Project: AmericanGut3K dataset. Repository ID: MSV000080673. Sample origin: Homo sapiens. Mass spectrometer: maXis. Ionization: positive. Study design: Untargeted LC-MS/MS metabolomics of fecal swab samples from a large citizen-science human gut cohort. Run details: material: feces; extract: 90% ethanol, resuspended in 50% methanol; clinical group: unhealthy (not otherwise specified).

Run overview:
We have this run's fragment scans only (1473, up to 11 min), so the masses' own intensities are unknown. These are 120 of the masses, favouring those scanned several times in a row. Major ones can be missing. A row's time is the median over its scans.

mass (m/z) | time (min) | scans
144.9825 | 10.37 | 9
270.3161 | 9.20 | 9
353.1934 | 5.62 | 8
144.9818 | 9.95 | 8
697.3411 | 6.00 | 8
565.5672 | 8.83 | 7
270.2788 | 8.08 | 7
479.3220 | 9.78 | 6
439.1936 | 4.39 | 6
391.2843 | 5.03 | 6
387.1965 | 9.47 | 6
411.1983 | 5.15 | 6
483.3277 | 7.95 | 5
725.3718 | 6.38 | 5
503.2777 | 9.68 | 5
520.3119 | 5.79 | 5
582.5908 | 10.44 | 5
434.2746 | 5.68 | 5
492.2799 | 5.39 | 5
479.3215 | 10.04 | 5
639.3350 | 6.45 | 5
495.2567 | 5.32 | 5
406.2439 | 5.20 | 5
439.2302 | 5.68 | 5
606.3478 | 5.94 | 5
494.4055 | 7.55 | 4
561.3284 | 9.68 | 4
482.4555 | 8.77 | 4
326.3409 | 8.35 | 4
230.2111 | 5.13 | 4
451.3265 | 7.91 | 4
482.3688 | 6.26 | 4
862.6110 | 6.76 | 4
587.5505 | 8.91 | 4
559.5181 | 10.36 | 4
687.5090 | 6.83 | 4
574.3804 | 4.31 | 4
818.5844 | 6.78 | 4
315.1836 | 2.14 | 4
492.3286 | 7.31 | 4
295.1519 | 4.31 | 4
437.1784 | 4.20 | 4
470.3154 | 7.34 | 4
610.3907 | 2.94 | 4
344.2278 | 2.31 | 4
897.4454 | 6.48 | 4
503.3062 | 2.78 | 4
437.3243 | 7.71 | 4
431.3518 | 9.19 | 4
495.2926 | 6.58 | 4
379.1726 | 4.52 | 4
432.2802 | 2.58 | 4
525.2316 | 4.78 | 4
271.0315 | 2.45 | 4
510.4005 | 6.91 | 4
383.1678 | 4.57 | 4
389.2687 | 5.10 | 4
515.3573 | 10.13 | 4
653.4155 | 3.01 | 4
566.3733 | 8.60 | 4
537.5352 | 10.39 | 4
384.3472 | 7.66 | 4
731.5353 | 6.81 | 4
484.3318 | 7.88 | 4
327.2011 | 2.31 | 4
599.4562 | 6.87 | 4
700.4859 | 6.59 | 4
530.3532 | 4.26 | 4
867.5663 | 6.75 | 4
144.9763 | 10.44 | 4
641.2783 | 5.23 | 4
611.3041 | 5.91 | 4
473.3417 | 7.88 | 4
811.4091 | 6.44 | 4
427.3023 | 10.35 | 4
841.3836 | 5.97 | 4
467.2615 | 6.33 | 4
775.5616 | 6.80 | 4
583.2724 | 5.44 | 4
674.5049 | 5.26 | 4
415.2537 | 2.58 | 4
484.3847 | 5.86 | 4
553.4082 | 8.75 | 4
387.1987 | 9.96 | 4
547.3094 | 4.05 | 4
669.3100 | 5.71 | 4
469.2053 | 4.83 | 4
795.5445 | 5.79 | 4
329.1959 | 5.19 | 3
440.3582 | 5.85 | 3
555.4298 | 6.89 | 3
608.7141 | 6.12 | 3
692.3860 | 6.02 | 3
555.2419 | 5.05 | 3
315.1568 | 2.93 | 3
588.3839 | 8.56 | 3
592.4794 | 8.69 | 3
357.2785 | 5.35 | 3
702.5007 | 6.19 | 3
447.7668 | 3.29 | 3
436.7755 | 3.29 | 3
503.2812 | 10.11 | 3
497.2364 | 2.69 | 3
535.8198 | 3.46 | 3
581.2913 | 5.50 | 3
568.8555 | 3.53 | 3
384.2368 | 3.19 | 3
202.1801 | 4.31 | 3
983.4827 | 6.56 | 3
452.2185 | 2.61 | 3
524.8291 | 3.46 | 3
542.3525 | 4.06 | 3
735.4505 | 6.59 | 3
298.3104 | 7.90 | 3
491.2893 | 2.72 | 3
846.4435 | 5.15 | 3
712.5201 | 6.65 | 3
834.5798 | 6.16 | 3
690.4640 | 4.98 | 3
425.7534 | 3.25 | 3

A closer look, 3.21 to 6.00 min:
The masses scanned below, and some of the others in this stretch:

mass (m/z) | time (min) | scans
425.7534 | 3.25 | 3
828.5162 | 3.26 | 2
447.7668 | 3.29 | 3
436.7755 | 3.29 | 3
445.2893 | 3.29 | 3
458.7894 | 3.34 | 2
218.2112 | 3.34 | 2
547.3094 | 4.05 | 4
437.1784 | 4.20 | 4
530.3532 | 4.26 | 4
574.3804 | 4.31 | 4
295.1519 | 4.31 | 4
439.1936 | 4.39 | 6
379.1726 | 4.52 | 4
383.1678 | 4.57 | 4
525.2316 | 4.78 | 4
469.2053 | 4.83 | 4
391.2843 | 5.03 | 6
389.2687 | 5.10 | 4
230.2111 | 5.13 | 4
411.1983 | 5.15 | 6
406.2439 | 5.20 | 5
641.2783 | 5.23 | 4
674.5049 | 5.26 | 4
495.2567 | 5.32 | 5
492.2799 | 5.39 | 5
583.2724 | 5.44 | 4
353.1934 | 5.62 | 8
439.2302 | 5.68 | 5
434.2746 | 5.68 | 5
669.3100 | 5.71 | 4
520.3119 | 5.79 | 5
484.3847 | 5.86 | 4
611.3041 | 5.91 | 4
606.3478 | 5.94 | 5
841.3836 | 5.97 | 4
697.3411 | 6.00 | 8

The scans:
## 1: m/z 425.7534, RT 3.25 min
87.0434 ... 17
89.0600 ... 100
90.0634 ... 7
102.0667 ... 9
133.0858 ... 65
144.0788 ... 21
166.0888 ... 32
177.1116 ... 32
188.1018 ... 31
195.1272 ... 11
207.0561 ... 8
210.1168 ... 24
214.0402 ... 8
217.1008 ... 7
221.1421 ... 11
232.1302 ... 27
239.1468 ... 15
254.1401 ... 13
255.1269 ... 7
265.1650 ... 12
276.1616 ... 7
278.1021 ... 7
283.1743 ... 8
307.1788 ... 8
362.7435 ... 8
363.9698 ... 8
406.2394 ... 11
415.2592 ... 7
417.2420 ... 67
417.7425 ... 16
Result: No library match. No confident formula. By mass alone: 89.0600 C4H9O2+, 87.0434 C4H7O2+. Possible markers: 89.0600 (polyethylene glycol unit).

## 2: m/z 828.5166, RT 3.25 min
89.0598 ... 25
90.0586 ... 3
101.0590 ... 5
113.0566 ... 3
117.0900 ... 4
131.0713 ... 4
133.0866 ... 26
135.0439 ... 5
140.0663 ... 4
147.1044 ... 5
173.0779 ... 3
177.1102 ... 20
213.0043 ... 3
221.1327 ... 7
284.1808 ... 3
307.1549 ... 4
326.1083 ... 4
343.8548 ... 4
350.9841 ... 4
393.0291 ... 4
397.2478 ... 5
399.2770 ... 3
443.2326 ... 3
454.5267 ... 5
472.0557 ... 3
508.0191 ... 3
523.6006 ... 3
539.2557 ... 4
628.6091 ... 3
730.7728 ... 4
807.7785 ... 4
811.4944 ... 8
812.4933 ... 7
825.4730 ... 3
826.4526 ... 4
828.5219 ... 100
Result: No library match. No confident formula. By mass alone: 133.0866 C6H13O3+, 89.0598 C4H9O2+. Possible markers: 133.0866 (polyethylene glycol unit), 89.0598 (polyethylene glycol unit).

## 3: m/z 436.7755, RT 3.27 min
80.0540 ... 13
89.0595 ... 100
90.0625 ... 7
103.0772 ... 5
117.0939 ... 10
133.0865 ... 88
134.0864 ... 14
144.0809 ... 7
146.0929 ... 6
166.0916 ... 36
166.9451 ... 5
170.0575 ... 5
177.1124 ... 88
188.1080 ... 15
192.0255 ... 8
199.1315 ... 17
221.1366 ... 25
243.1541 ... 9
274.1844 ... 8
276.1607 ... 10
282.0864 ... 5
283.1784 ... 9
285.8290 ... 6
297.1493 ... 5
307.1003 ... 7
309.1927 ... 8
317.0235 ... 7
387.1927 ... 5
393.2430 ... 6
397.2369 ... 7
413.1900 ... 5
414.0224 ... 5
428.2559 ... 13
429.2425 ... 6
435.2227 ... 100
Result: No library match. No confident formula. By mass alone: 144.0809 C10H10N+, 133.0865 C6H13O3+, 89.0595 C4H9O2+. Possible markers: 133.0865 (polyethylene glycol unit), 89.0595 (polyethylene glycol unit).

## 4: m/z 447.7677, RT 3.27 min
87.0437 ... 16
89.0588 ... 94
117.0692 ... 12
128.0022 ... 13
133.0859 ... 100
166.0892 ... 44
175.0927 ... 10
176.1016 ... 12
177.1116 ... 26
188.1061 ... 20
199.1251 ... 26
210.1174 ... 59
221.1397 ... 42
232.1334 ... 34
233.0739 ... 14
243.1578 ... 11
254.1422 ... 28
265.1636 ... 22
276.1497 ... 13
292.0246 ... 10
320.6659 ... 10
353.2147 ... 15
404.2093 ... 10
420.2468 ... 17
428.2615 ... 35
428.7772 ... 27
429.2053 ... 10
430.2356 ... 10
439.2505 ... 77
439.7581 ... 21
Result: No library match. No confident formula. By mass alone: 133.0859 C6H13O3+, 117.0692 C9H9+, 89.0588 C4H9O2+, 87.0437 C4H7O2+. Possible markers: 133.0859 (polyethylene glycol unit), 89.0588 (polyethylene glycol unit).

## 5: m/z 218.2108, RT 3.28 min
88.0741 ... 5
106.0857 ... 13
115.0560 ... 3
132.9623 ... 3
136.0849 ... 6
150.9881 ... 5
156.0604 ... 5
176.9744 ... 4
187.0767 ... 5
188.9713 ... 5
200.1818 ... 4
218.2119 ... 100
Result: Composition C12H28NO2+; not identified further.

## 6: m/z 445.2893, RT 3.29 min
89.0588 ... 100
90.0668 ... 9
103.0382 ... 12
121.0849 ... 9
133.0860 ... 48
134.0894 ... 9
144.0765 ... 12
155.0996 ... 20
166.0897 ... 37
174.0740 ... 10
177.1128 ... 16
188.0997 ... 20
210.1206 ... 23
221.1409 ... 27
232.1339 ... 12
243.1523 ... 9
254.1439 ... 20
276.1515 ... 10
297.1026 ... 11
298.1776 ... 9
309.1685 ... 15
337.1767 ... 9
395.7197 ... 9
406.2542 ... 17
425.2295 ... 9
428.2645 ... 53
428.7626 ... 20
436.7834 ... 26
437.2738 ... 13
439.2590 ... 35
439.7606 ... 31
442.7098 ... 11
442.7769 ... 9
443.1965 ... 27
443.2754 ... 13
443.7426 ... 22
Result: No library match. No confident formula. By mass alone: 133.0860 C6H13O3+, 121.0849 C5H13O3+, 103.0382 C4H7O3+, 89.0588 C4H9O2+. Possible markers: 133.0860 (polyethylene glycol unit), 89.0588 (polyethylene glycol unit).

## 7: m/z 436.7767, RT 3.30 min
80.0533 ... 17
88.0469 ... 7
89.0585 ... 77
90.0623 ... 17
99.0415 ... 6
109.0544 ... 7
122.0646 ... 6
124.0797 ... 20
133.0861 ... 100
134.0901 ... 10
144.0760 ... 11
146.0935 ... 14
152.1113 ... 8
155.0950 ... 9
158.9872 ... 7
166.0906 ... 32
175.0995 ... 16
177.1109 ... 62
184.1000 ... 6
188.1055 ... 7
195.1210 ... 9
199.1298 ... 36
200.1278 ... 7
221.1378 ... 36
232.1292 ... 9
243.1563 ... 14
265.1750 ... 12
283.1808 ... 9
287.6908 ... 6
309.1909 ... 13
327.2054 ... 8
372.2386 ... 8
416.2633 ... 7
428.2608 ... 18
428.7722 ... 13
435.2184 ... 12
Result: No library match. No confident formula. By mass alone: 144.0760 C5H10N3O2+, 133.0861 C6H13O3+, 89.0585 C4H9O2+. Possible markers: 133.0861 (polyethylene glycol unit), 89.0585 (polyethylene glycol unit).

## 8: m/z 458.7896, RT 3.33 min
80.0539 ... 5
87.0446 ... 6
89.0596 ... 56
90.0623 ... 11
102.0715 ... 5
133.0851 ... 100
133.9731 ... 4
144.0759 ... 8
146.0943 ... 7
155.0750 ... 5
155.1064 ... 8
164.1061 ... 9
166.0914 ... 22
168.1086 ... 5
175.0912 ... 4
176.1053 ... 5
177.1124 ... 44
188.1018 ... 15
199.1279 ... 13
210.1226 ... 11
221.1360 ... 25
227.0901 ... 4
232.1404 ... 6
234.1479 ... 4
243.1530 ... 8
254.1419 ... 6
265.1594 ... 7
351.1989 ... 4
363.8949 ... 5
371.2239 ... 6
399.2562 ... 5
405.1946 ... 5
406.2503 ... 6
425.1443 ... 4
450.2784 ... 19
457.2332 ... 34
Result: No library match. No confident formula. By mass alone: 144.0759 C5H10N3O2+, 89.0596 C4H9O2+, 87.0446 C4H7O2+. Possible markers: 89.0596 (polyethylene glycol unit).

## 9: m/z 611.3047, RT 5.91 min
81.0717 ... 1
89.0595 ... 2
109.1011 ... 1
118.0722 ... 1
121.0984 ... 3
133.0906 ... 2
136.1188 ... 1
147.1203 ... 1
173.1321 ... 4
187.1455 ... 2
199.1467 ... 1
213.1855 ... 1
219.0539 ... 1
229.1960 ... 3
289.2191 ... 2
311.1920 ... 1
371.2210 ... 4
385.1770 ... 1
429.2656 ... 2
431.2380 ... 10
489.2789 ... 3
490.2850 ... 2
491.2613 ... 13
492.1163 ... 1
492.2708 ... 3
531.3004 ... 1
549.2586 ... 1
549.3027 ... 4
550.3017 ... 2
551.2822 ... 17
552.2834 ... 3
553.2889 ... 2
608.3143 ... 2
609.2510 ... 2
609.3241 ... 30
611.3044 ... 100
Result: Tentative composition C29H48NaO12+. This scan alone may not settle the call.
Peaks:
- 89.0595 C4H9O2+
- 109.1011 C8H13+
- 173.1321 C13H17+
- 213.1855 C13H25O2+
- 229.1960 C17H25+
- 431.2380 C23H36NaO6+
- 489.2789 C26H42NaO7+
- 549.3027 C28H46NaO9+ (loss of CH2O3)
- 551.2822 C27H44NaO10+ (loss of C2H4O2)
- 611.3044 C29H48NaO12+ (precursor)

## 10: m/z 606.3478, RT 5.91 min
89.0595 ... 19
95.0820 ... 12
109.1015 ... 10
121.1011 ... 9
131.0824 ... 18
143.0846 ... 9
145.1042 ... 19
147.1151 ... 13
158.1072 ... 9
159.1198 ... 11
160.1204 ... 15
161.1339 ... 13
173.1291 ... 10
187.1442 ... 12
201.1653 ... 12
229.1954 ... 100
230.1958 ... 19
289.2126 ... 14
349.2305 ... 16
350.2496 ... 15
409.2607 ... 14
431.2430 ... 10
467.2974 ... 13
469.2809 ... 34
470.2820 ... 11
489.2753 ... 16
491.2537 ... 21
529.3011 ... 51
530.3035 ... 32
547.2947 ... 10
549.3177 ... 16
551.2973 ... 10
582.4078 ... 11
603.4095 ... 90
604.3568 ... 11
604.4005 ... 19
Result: Tentative composition C29H52NO12+. This scan alone may not settle the call.

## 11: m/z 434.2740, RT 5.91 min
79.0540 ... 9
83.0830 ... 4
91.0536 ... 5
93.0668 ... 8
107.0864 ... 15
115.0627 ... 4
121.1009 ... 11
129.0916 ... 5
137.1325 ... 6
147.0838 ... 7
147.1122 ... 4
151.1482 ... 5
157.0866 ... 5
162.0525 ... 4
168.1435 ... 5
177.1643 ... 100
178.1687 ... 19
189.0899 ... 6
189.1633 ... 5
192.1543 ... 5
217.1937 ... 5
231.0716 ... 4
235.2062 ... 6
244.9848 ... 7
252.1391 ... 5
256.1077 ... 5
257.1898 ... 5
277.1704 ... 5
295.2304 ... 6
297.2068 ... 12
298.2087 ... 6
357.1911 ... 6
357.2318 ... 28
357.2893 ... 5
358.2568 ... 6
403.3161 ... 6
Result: Ion C21H40NO8+, likely [M+NH4]+ of C21H36O8; structure open.
Peaks:
- 79.0540 C6H7+
- 91.0536 C7H7+
- 121.1009 C9H13+
- 129.0916 C7H13O2+
- 137.1325 C10H17+
- 151.1482 C11H19+
- 177.1643 C13H21+
- 189.0899 C12H13O2+
- 189.1633 C14H21+
- 217.1937 C16H25+
- 235.2062 C16H27O+
- 257.1898 C18H25O+
- 297.2068 C17H29O4+
- 357.1911 C18H29O7+
- 358.2568 C19H36NO5+ (loss of C2H4O3)

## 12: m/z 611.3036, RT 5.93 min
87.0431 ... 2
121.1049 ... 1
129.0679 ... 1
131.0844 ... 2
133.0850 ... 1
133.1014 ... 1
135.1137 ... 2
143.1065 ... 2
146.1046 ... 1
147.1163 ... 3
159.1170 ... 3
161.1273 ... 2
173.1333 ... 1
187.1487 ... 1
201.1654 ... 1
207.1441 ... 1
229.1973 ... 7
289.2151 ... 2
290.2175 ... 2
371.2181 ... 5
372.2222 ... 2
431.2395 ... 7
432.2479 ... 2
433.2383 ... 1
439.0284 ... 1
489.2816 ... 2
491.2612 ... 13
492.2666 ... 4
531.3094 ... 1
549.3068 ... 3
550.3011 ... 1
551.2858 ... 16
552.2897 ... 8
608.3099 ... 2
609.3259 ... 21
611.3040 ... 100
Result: Tentative composition C29H48NaO12+. This scan alone may not settle the call.
Peaks:
- 87.0431 C4H7O2+
- 131.0844 C10H11+
- 133.0850 C6H13O3+
- 133.1014 C10H13+
- 143.1065 C8H15O2+
- 147.1163 C11H15+
- 159.1170 C12H15+
- 187.1487 C14H19+
- 289.2151 C19H29O2+
- 371.2181 C21H32NaO4+
- 431.2395 C23H36NaO6+
- 433.2383 C19H38NaO9+
- 551.2858 C29H43O10+
- 611.3040 C29H48NaO12+ (precursor)

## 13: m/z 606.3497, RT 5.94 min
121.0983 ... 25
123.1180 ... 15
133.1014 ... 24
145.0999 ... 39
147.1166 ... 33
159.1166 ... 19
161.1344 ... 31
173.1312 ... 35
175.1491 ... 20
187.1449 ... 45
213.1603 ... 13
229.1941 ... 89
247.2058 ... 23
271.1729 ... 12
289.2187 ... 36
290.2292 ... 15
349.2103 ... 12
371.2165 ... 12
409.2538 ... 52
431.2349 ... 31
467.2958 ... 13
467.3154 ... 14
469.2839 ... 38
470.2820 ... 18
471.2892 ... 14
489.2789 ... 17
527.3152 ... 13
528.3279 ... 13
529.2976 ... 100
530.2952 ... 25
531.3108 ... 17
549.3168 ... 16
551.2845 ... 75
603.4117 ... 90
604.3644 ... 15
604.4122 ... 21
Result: Tentative composition C29H52NO12+. This scan alone may not settle the call.

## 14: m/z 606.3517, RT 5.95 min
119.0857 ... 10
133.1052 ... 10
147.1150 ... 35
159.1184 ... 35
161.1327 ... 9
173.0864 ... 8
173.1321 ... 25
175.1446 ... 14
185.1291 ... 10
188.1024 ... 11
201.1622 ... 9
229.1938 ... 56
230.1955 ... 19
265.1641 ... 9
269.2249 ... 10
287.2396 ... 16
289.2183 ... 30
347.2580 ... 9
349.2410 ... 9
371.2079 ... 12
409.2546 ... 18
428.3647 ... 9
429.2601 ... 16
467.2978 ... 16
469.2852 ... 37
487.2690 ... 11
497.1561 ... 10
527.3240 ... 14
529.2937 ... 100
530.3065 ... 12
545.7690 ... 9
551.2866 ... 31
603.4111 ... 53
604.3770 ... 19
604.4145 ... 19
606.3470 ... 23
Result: Tentative composition C29H52NO12+. This scan alone may not settle the call. Some main peaks are unassigned, so the spectrum may be mixed.

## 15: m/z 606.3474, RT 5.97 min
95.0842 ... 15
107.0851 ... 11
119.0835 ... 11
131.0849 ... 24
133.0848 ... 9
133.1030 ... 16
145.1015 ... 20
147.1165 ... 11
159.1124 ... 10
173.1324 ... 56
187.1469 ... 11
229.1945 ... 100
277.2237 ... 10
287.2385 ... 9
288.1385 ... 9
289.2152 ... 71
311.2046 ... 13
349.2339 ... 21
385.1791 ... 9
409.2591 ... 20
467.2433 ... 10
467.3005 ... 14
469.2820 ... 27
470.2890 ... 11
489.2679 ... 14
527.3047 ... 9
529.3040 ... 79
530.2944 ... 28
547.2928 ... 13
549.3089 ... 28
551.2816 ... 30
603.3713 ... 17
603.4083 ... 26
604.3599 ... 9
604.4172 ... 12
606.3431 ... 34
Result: Tentative composition C29H52NO12+. This scan alone may not settle the call.
Peaks:
- 107.0851 C8H11+
- 131.0849 C10H11+
- 133.0848 C6H13O3+
- 145.1015 C11H13+
- 147.1165 C11H15+
- 173.1324 C13H17+
- 187.1469 C14H19+
- 229.1945 C17H25+
- 288.1385 C20H18NO+
- 289.2152 C19H29O2+
- 311.2046 C14H31O7+
- 409.2591 C23H37O6+
- 467.3005 C26H43O7+
- 469.2820 C28H39NO5+•
- 470.2890 C28H40NO5+
- 489.2679 C24H41O10+
- 527.3047 C24H47O12+ (loss of C5H5N)
- 530.2944 C26H44NO10+ (loss of C3H8O2)
- 606.3431 C29H52NO12+ (precursor)

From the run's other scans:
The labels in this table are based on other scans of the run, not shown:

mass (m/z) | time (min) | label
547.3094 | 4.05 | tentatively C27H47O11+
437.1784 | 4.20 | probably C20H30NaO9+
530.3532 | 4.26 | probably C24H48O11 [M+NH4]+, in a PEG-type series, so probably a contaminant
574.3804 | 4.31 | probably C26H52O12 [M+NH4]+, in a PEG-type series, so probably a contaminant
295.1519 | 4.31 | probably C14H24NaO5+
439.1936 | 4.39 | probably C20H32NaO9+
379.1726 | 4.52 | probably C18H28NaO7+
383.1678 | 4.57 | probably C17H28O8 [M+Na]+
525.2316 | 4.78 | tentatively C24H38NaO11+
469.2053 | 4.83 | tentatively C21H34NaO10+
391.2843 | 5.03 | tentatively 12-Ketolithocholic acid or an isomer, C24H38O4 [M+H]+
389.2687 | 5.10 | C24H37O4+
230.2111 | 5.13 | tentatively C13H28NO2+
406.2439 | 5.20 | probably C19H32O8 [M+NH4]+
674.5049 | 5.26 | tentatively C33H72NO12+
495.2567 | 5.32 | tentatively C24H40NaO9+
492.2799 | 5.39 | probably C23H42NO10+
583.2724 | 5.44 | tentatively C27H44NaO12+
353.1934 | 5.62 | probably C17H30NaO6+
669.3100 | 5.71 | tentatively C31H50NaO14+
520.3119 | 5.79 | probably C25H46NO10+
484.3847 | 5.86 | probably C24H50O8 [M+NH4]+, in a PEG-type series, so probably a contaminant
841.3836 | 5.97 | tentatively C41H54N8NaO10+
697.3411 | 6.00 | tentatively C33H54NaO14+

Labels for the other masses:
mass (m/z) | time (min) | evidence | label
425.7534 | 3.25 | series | likely a PEG-type polymer or detergent, in a series with steps of C2H4O
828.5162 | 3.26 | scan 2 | unknown
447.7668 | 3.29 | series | likely a PEG-type polymer or detergent, in a series with steps of C2H4O
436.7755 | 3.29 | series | likely a PEG-type polymer or detergent, in a series with steps of C2H4O
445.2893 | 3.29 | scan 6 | unknown
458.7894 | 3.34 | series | likely a PEG-type polymer or detergent, in a series with steps of C2H4O
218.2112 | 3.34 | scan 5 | probably C12H28NO2+
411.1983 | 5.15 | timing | probably [M+Na]+ of the molecule that gives 406.2439 (C19H32O8)
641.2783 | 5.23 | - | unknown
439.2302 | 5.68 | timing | probably [M+Na]+ of the molecule that gives 434.2746 (C21H36O8)
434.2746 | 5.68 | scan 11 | probably C21H36O8 [M+NH4]+
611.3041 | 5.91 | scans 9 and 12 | tentatively C29H48NaO12+
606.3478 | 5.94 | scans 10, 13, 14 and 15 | tentatively C29H52NO12+

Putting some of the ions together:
- At 5.20 min, 2 masses probably come from one molecule, C19H32O8: 406.2439 [M+NH4]+ and 411.1983 [M+Na]+.
- At 5.68 min, 2 masses probably come from one molecule, C21H36O8: 434.2746 [M+NH4]+ and 439.2302 [M+Na]+.